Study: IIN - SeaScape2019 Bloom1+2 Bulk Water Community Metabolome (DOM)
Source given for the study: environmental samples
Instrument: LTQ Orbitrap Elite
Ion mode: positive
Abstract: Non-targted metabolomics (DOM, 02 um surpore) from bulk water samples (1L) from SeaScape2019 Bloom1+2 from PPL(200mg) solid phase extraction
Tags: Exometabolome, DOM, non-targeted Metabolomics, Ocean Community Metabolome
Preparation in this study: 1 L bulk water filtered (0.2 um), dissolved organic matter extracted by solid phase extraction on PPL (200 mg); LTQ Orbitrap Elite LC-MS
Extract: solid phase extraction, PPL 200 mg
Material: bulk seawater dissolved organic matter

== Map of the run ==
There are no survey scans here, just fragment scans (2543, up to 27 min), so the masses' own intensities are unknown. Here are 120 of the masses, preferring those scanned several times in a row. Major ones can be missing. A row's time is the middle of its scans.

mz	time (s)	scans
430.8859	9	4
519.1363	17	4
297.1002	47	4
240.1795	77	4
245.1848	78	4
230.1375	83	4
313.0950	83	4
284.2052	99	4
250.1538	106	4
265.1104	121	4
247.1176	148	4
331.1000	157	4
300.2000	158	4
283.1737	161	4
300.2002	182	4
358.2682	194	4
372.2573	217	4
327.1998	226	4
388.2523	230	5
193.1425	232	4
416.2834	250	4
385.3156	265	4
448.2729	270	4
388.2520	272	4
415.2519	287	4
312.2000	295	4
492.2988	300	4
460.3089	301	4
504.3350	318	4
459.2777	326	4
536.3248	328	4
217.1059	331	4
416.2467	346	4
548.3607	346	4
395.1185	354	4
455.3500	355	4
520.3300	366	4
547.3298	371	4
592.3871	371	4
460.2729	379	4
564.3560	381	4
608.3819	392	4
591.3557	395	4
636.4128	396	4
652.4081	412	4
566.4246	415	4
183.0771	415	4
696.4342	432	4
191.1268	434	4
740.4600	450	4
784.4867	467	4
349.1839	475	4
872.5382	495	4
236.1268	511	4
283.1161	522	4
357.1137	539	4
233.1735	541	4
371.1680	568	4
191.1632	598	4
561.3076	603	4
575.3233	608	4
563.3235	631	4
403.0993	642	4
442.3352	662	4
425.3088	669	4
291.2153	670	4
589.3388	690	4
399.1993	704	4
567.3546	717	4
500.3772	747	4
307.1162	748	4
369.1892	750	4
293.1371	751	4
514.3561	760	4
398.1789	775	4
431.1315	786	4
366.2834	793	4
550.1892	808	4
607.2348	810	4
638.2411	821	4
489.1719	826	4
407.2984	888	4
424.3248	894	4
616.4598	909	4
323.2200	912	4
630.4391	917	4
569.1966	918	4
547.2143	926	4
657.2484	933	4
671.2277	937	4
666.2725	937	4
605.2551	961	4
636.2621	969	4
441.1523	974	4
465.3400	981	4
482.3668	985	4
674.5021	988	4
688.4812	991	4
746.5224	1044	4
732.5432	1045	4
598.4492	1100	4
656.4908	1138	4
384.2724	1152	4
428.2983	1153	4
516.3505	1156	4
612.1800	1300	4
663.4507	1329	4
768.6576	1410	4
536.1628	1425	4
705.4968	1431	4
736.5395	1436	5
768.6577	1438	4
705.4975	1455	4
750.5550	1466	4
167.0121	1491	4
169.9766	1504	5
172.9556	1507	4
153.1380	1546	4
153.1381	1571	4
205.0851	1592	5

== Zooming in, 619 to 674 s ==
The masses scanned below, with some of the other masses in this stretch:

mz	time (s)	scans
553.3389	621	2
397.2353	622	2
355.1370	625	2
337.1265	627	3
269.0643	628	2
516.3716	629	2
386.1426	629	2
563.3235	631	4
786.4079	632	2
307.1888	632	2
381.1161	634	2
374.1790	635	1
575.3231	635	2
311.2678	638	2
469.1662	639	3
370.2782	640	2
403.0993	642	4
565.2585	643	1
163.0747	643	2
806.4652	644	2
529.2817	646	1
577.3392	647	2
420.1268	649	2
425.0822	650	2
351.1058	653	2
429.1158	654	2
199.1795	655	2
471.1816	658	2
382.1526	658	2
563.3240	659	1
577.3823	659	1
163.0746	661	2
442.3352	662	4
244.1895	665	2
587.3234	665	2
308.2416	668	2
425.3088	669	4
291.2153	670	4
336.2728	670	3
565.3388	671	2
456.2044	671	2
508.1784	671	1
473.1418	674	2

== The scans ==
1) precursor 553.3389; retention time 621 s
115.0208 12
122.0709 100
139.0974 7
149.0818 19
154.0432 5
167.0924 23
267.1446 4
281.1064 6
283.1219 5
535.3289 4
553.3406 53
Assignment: Candidate ion formulas, none certain: C28H49N4O5S+, score 0.65. If right, neutral C28H48N4O5S, [M+H]+. Under C28H49N4O5S+: fragments: 535.3289 C28H47N4O4S+, 167.0924 C7H11N4O+, 154.0432 C6H8N3S+, 149.0818 C7H9N4+, 139.0974 C6H11N4+, 122.0709 C6H8N3+, 115.0208 C5H7OS+. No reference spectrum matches.

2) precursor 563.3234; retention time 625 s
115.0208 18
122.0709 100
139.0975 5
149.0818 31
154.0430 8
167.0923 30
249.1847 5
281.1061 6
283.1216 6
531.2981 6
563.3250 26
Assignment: Best ion formula, uncertain: C29H47N4O5S+. Confidence 0.63.
Fragment ions:
115.0208 = C5H7OS+
122.0709 = C6H8N3+
139.0975 = C6H11N4+
149.0818 = C7H9N4+
154.0430 = C6H8N3S+
167.0923 = C7H11N4O+
249.1847 = C16H25O2+
531.2981 = C28H43N4O4S+ (loss of CH4O)
563.3250 = C29H47N4O5S+ (precursor)

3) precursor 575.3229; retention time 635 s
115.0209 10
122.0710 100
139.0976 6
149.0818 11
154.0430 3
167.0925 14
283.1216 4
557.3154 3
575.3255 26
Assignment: Fragments with one fitting formula: 167.0925 C7H11N4O+, 149.0818 C7H9N4+, 139.0976 C6H11N4+, 122.0710 C6H8N3+. Candidate ion formulas, none certain: C30H47N4O5S+, score 0.38. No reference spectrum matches.

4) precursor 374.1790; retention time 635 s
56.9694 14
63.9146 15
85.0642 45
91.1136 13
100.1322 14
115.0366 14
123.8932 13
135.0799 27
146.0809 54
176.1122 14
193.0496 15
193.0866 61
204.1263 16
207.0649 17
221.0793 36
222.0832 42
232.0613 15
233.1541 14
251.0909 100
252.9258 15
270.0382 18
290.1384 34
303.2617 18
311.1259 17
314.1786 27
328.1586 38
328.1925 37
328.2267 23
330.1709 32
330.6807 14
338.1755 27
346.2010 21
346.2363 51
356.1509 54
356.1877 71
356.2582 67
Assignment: Fragments with one fitting formula: 146.0809 C6H12NO3+, 135.0799 C9H11O+, 85.0642 C5H9O+. Formula: undetermined. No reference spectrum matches.

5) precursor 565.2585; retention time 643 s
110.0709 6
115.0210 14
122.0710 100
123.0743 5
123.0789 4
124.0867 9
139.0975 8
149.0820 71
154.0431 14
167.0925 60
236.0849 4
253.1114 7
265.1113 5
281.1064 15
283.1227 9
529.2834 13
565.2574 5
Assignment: Precursor loses HCl to 529.2834. Fragments with one fitting formula: 167.0925 C7H11N4O+, 149.0820 C7H9N4+, 139.0975 C6H11N4+, 124.0867 C6H10N3+, 122.0710 C6H8N3+, 110.0709 C5H8N3+. Formula: undetermined. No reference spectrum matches.

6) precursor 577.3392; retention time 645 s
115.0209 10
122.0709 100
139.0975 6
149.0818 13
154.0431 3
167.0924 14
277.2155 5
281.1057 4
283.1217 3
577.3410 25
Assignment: Fragments with one fitting formula: 167.0924 C7H11N4O+, 149.0818 C7H9N4+, 139.0975 C6H11N4+, 122.0709 C6H8N3+. Candidate ion formulas, none certain: C30H49N4O5S+, score 0.34. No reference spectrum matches.

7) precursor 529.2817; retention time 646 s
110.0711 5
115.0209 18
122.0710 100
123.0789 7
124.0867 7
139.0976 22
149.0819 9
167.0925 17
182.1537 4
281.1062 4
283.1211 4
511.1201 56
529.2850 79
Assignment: Fragments with one fitting formula: 167.0925 C7H11N4O+, 149.0819 C7H9N4+, 139.0976 C6H11N4+, 124.0867 C6H10N3+, 122.0710 C6H8N3+. Formula: undetermined. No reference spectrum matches.

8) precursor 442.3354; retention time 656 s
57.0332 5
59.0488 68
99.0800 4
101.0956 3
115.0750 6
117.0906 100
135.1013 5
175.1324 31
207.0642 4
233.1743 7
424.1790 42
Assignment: [M+NH4]+ of C21H44O8, probably PPG (7), CC(O)COC(C)COC(C)COC(C)COC(C)COC(C)COC(C)CO. Confidence 0.84. Class: Organooxygen compounds.
Chance of each structure for C21H44O8 [M+NH4]+:
PPG (7), CC(O)COC(C)COC(C)COC(C)COC(C)COC(C)COC(C)CO (84%)
CC(O)COCC(C)OCC(C)OCC(C)OCC(C)OCC(C)OCC(C)O (3%)
none of these (13%)
Fragment ions:
57.0332 = C3H5O+
59.0488 = C3H7O+
115.0750 = C6H11O2+
117.0906 = C6H13O2+
135.1013 = C6H15O3+
175.1324 = C9H19O3+
233.1743 = C12H25O4+

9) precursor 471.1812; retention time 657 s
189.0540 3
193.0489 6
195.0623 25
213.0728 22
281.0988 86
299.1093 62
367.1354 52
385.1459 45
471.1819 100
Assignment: [M+Na]+ of C20H32O11, probably CC(O)CC(=O)OC(C)CC(=O)OC(C)CC(=O)OC(C)CC(=O)OC(C)CC(=O)O. Confidence 0.78. Class: Carboxylic acids and derivatives.
Chance of each structure for C20H32O11 [M+Na]+:
CC(O)CC(=O)OC(C)CC(=O)OC(C)CC(=O)OC(C)CC(=O)OC(C)CC(=O)O (78%)
none of these (22%)
Fragment ions:
189.0540 = C11H9O3+
193.0489 = C10H9O4+
195.0623 = C8H12NaO4+
213.0728 = C8H14NaO5+
281.0988 = C12H18NaO6+ (loss of C8H14O5)
299.1093 = C12H20NaO7+ (loss of C8H12O4)
367.1354 = C16H24NaO8+ (loss of C4H8O3)
385.1459 = C16H26NaO9+ (loss of C4H6O2)
471.1819 = C20H32NaO11+ (precursor)

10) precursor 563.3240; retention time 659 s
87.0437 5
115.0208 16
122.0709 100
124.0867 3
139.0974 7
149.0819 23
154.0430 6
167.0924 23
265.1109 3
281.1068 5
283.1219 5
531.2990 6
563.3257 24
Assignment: Best ion formula, uncertain: C29H47N4O5S+. Confidence 0.63.
Fragment ions:
87.0437 = C4H7O2+
115.0208 = C5H7OS+
122.0709 = C6H8N3+
139.0974 = C6H11N4+
149.0819 = C7H9N4+
154.0430 = C6H8N3S+
167.0924 = C7H11N4O+
531.2990 = C28H43N4O4S+ (loss of CH4O)
563.3257 = C29H47N4O5S+ (precursor)

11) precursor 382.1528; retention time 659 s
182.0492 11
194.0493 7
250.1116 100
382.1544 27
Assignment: [M+H]+ of C16H23N5O4S, probably CSc1nc(NCC=C(C)C)c2ncn(C3OC(CO)C(O)C3O)c2n1. Confidence 0.73. Class: Purine nucleosides.
Chance of each structure for C16H23N5O4S [M+H]+:
CSc1nc(NCC=C(C)C)c2ncn(C3OC(CO)C(O)C3O)c2n1 (73%)
none of these (27%)
Fragment ions:
182.0492 = C6H8N5S+
194.0493 = C7H8N5S+ (loss of C9H16O4)
250.1116 = C11H16N5S+ (*n1cnc2c(NCC=C(C)C)nc(SC)nc21)
382.1544 = C16H24N5O4S+ (precursor)

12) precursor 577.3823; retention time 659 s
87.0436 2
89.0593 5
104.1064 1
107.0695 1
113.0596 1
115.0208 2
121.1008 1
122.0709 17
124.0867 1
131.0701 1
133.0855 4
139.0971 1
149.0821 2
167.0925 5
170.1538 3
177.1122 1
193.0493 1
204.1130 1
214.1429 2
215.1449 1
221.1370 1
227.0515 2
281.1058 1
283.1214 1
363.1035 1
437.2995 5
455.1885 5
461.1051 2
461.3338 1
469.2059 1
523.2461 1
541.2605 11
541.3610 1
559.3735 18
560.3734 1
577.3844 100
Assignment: Precursor loses H2O to 559.3735. Fragments with one fitting formula: 170.1538 C10H20NO+, 167.0925 C7H11N4O+, 149.0821 C7H9N4+, 139.0971 C6H11N4+, 133.0855 C6H13O3+, 122.0709 C6H8N3+, 89.0593 C4H9O2+, 87.0436 C4H7O2+. Formula: undetermined. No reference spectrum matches.

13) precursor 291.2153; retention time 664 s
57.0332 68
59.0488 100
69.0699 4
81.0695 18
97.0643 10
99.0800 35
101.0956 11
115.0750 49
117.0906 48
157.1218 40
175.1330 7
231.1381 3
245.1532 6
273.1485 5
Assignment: Tentatively C=CCOCC(C)OCC(C)OCC(C)OCC(C)O or a related isomer (C15H30O5, [M+H]+). Confidence 0.51.
Chance of each structure for C15H30O5 [M+H]+:
C=CCOCC(C)OCC(C)OCC(C)OCC(C)O (40%)
2-[2-[2-(2-prop-2-enoxypropoxy)propoxy]propoxy]propan-1-ol, C=CCOC(C)COC(C)COC(C)COC(C)CO (18%)
none of these (42%)
Fragment ions:
57.0332 = C3H5O+
59.0488 = C3H7O+
81.0695 = C6H9+
97.0643 = C6H9O+
99.0800 = C6H11O+ (loss of C9H20O4)
101.0956 = C6H13O+ (loss of C9H18O4)
115.0750 = C6H11O2+ (loss of C9H20O3)
117.0906 = C6H13O2+ (loss of C9H18O3)
157.1218 = C9H17O2+ (loss of C6H14O3)
175.1330 = C9H19O3+ (loss of C6H12O2)

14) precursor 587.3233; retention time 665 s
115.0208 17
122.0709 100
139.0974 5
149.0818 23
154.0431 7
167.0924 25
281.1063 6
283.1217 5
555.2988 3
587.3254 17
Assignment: Fragments with one fitting formula: 167.0924 C7H11N4O+, 149.0818 C7H9N4+, 139.0974 C6H11N4+, 122.0709 C6H8N3+. Candidate ion formulas, none certain: C31H47N4O5S+, score 0.22. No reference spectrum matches.

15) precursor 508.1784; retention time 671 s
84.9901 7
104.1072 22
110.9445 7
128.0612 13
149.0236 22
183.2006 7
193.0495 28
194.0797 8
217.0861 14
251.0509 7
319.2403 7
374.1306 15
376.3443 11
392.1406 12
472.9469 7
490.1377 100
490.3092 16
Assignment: The ion is C24H30NO11+. This scan alone may not settle the call.

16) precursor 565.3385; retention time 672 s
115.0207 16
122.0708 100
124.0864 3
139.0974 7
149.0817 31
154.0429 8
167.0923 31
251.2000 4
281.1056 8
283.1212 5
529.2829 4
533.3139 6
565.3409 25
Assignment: Fragments with one fitting formula: 167.0923 C7H11N4O+, 149.0817 C7H9N4+, 139.0974 C6H11N4+, 122.0708 C6H8N3+. Formula: undetermined. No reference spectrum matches.

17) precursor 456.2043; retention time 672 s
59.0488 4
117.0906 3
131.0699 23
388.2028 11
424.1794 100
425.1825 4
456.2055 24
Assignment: Precursor loses CH4O to 424.1794. Fragments with one fitting formula: 131.0699 C6H11O3+. Candidate ion formulas, none certain: C22H36NO5P2+, score 0.19. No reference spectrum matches.

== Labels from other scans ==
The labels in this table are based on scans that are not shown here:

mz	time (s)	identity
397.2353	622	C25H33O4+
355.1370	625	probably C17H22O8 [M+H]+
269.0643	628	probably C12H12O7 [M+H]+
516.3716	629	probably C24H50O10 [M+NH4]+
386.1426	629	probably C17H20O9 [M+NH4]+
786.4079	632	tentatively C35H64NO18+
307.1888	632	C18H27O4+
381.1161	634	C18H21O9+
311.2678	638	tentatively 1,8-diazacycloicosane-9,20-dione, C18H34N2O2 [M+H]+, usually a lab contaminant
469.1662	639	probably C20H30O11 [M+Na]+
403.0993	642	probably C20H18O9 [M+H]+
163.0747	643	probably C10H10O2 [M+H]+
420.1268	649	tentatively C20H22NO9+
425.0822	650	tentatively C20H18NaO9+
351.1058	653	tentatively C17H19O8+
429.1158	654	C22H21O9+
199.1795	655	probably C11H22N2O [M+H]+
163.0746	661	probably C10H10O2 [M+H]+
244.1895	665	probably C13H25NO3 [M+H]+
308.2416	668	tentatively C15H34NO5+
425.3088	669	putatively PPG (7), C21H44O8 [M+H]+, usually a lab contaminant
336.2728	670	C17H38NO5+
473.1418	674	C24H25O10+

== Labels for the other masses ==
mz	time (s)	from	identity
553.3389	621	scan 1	unknown
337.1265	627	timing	probably [M+H-H2O]+ of the molecule that gives 355.1370 (C17H22O8)
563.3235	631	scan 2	tentatively C29H47N4O5S+
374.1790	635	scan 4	unknown
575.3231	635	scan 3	unknown
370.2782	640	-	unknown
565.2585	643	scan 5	unknown
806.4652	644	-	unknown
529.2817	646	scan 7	unknown
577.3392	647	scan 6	unknown
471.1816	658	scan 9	likely CC(O)CC(=O)OC(C)CC(=O)OC(C)CC(=O)OC(C)CC(=O)OC(C)CC(=O)O, C20H32O11 [M+Na]+
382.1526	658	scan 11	likely CSc1nc(NCC=C(C)C)c2ncn(C3OC(CO)C(O)C3O)c2n1, C16H23N5O4S [M+H]+
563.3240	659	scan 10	tentatively C29H47N4O5S+
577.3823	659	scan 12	unknown
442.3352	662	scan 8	likely PPG (7), C21H44O8 [M+NH4]+, usually a lab contaminant
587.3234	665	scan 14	unknown
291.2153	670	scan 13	tentatively C=CCOCC(C)OCC(C)OCC(C)OCC(C)O or an isomer, C15H30O5 [M+H]+, usually a lab contaminant
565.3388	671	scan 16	unknown
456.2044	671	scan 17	unknown
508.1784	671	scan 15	probably C24H30NO11+

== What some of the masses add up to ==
- At 625 s, 2 masses probably come from one molecule, C17H22O8: 355.1370 [M+H]+ and 337.1265 [M+H-H2O]+.